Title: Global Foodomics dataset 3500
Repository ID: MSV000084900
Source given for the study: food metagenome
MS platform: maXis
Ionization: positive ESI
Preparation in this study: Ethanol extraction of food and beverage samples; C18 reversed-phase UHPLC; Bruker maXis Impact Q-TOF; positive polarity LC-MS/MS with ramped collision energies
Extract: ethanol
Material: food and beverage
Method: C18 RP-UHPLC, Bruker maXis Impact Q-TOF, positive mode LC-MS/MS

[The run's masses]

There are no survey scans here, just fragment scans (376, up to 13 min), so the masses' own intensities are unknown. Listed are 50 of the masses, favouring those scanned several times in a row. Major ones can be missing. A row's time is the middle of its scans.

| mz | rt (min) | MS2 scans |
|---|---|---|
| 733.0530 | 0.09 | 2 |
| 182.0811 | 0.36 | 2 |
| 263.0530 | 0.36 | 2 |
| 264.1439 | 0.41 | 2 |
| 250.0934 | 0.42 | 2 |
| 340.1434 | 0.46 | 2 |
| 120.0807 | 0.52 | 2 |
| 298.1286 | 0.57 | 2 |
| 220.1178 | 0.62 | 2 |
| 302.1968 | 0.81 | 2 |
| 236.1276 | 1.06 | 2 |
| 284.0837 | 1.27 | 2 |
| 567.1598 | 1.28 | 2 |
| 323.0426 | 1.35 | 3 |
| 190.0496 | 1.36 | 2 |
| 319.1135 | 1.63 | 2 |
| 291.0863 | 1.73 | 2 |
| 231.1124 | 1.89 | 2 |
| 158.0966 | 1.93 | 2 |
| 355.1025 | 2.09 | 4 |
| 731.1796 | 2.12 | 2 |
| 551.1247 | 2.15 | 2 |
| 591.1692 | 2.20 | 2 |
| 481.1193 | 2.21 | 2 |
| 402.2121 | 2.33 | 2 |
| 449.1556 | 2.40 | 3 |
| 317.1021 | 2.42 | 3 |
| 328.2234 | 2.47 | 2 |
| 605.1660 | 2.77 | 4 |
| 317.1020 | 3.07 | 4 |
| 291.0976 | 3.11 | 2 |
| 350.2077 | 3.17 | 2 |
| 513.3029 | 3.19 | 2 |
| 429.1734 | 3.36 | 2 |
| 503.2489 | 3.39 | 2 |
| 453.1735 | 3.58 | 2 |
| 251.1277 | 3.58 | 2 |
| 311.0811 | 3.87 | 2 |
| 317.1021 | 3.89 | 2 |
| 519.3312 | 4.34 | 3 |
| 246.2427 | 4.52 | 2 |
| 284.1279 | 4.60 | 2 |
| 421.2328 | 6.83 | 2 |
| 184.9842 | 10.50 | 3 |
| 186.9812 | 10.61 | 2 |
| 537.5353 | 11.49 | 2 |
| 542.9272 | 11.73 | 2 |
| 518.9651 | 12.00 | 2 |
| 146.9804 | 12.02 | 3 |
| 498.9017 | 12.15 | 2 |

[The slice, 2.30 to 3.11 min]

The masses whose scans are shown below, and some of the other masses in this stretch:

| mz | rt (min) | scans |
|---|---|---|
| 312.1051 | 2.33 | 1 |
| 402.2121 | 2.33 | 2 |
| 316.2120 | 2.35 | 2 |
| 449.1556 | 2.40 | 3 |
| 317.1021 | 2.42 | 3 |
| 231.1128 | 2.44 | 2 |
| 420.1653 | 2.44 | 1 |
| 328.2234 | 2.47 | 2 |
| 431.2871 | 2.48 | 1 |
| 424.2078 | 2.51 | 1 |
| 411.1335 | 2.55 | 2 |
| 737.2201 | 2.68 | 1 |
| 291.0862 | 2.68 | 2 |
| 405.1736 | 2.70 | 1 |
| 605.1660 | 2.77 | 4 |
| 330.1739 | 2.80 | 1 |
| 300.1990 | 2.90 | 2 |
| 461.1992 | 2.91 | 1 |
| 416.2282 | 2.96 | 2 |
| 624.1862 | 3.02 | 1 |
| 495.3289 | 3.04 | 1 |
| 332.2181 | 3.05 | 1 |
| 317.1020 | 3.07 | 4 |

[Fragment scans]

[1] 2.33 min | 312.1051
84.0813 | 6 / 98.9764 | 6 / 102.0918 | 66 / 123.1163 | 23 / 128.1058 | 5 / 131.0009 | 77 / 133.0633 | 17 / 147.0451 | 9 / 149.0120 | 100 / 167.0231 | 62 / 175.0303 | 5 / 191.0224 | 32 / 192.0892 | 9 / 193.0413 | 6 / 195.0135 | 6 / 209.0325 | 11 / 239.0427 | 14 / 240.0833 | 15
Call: Best ion formula, uncertain: C12H19NNaO7+. Another ion of the same compound would help confirm this.

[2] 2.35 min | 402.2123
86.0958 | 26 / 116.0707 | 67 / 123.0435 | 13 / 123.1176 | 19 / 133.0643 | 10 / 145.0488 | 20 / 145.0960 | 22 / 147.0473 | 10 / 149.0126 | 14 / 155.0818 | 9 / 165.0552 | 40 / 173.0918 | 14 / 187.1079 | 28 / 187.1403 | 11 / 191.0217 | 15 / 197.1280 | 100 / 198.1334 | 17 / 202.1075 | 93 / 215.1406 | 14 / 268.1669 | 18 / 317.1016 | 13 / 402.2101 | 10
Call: Ion C19H32NO8+, likely [M+H]+ of C19H31NO8; structure open. A better scan would help confirm this. (p = 0.72).
Chance of each structure for C19H31NO8 [M+H]+:
- CC1(C)CC(OC(=O)CCC(=O)O)CC(C)(C)N1CCOC(=O)CCC(=O)O (in silico), p=16%
- not listed, p=84%
Annotated peaks:
- 86.0958 = C5H12N+
- 116.0707 = C5H10NO2+
- 123.0435 = C7H7O2+
- 123.1176 = C9H15+
- 133.0643 = C9H9O+
- 145.0488 = C6H9O4+
- 165.0552 = C9H9O3+
- 191.0217 = C9H5NO4+•
- 202.1075 = C9H16NO4+
- 268.1669 = C15H24O4+•
- 402.2101 = C19H32NO8+ (precursor)

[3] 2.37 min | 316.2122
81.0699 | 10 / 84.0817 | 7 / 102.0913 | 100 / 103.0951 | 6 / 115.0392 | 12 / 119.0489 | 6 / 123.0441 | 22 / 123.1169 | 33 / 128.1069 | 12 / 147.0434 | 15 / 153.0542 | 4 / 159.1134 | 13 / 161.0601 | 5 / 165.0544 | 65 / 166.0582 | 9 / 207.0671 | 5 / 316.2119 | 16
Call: Ion C16H30NO5+, likely [M+H]+ of C16H29NO5; structure open. A better scan would help confirm this. (p = 0.85).
Chance of each structure for C16H29NO5 [M+H]+:
- COC(=O)CCC(=O)OCCN1C(C)(C)CC(O)CC1(C)C, p=9%
- CC1(C)CC(OC(=O)CCCC(=O)O)CC(C)(C)N1CCO (in silico), p=3%
- not listed, p=88%
Annotated peaks:
- 81.0699 = C6H9+
- 102.0913 = C5H12NO+
- 115.0392 = C5H7O3+
- 119.0489 = C8H7O+
- 123.0441 = C7H7O2+
- 123.1169 = C9H15+
- 128.1069 = C7H14NO+
- 147.0434 = C9H7O2+
- 153.0542 = C8H9O3+
- 161.0601 = C10H9O2+
- 165.0544 = C9H9O3+
- 316.2119 = C16H30NO5+ (precursor)

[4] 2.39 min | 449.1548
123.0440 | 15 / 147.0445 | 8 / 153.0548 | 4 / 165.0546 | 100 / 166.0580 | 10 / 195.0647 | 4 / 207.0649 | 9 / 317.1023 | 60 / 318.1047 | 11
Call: Fragments with one fitting formula: 123.0440 C7H7O2+. Formula candidates: C21H25N2O9+, score 0.48. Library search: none.

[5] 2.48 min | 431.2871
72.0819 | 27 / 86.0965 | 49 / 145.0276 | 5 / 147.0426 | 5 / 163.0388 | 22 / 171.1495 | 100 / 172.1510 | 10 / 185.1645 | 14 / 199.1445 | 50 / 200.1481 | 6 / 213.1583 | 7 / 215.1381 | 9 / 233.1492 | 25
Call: Ion C20H39N4O6+, likely [M+H]+ of C20H38N4O6; structure open. (p = 0.99).
Chance of each structure for C20H38N4O6 [M+H]+:
- CC(C)CC(NC(=O)C(NC(=O)C(N)C(C)C)C(C)C)C(=O)NC(C(=O)O)C(C)O (in silico), p=8%
- CCC(C)C(NC(=O)C(NC(=O)C(N)C(C)C)C(C)C)C(=O)NC(C(=O)O)C(C)O (in silico), p=5%
- not listed, p=87%
Annotated peaks:
- 86.0965 = C5H12N+
- 145.0276 = C9H5O2+
- 163.0388 = C9H7O3+
- 171.1495 = C9H19N2O+
- 185.1645 = C10H21N2O+
- 199.1445 = C10H19N2O2+
- 215.1381 = C10H19N2O3+
- 233.1492 = C10H21N2O4+

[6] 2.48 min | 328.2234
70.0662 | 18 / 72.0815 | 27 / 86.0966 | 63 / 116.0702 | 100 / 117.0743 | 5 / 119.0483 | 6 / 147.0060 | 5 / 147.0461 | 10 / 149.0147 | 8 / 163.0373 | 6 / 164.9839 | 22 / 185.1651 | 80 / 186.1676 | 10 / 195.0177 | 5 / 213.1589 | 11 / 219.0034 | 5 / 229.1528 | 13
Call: Ion C16H30N3O4+, likely [M+H]+ of C16H29N3O4; structure open. (p = 0.98). Class: Carboxylic acids and derivatives.
Chance of each structure for C16H29N3O4 [M+H]+:
- Ile-Val-Pro, CCC(C)C(N)C(=O)NC(C(=O)N1CCCC1C(=O)O)C(C)C, p=10%
- Val-Ile-Pro, CCC(C)C(NC(=O)C(N)C(C)C)C(=O)N1CCCC1C(=O)O, p=8%
- Leu-Val-Pro, CC(C)CC(N)C(=O)NC(C(=O)N1CCCC1C(=O)O)C(C)C, p=6%
- Val-Leu-Pro, CC(C)CC(NC(=O)C(N)C(C)C)C(=O)N1CCCC1C(=O)O, p=4%
- not listed, p=72%
Annotated peaks:
- 72.0815 = C4H10N+
- 86.0966 = C5H12N+
- 116.0702 = C5H10NO2+
- 119.0483 = C8H7O+
- 185.1651 = C10H21N2O+
- 213.1589 = C11H21N2O2+

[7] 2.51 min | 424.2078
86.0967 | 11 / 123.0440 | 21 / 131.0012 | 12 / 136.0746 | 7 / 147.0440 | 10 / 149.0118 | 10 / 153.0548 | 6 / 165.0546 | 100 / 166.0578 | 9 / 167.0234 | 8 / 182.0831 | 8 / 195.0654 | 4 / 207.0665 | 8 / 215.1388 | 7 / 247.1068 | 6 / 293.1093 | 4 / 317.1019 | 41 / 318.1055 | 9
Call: Ion C20H30N3O7+, likely [M+H]+ of C20H29N3O7; structure open. (p = 0.97).
Chance of each structure for C20H29N3O7 [M+H]+:
- Leu-Glu-Tyr, CC(C)CC(N)C(=O)NC(CCC(=O)O)C(=O)NC(Cc1ccc(O)cc1)C(=O)O, p=6%
- Glu-Leu-Tyr, CC(C)CC(NC(=O)C(N)CCC(=O)O)C(=O)NC(Cc1ccc(O)cc1)C(=O)O, p=4%
- not listed, p=90%
Annotated peaks:
- 86.0967 = C5H12N+
- 123.0440 = C7H7O2+
- 147.0440 = C9H7O2+
- 153.0548 = C8H9O3+
- 165.0546 = C9H9O3+
- 195.0654 = C10H11O4+
- 215.1388 = C10H19N2O3+
- 247.1068 = C13H15N2O3+
- 317.1019 = C17H17O6+

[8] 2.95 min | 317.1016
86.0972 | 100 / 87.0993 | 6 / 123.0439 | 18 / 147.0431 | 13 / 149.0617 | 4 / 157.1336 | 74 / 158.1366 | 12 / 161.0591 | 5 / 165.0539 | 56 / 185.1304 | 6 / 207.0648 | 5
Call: Fragments with one fitting formula: 157.1336 C8H17N2O+, 123.0439 C7H7O2+. No confident formula. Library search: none.

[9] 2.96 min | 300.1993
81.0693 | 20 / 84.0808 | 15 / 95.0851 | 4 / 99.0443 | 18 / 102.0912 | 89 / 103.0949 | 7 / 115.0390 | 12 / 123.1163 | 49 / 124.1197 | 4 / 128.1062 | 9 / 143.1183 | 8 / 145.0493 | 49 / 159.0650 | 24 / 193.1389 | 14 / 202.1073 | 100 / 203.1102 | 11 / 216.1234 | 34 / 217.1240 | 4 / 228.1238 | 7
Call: Probably not a sample metabolite as such: magnesium adduct ion, MgC12H31NO4Na+. (p = 0.56)

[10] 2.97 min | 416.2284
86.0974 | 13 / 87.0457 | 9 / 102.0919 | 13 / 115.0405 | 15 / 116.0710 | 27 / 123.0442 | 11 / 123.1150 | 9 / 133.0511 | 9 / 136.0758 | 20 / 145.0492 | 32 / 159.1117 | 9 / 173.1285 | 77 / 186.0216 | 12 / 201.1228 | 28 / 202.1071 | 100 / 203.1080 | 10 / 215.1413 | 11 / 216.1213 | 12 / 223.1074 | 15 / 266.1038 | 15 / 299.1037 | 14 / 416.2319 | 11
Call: The ion is C20H34NO8+. A better scan would help confirm this.

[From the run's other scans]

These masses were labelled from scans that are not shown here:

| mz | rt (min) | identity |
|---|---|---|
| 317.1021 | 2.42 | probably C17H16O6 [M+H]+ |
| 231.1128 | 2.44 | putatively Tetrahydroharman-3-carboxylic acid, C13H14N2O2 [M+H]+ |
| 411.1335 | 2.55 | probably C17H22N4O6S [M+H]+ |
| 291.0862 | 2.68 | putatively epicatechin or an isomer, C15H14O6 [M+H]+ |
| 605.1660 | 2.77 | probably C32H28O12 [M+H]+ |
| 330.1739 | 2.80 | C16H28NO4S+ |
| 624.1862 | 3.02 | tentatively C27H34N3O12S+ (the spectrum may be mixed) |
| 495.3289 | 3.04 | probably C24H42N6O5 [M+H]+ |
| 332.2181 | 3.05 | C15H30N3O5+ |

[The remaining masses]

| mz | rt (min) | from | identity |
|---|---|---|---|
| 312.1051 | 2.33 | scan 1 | tentatively C12H19NNaO7+ |
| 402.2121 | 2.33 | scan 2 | probably C19H31NO8 [M+H]+ |
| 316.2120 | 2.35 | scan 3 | probably C16H29NO5 [M+H]+ |
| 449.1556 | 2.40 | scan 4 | unknown |
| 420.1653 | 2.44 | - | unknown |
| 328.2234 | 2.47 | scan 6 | probably C16H29N3O4 [M+H]+ |
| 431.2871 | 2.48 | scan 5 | probably C20H38N4O6 [M+H]+ |
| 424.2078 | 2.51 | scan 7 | probably C20H29N3O7 [M+H]+ |
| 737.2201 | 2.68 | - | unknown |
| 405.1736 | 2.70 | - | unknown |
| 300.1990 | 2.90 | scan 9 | probably a magnesium adduct ion |
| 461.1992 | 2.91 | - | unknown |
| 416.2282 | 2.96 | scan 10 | probably C20H34NO8+ |
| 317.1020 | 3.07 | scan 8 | unknown |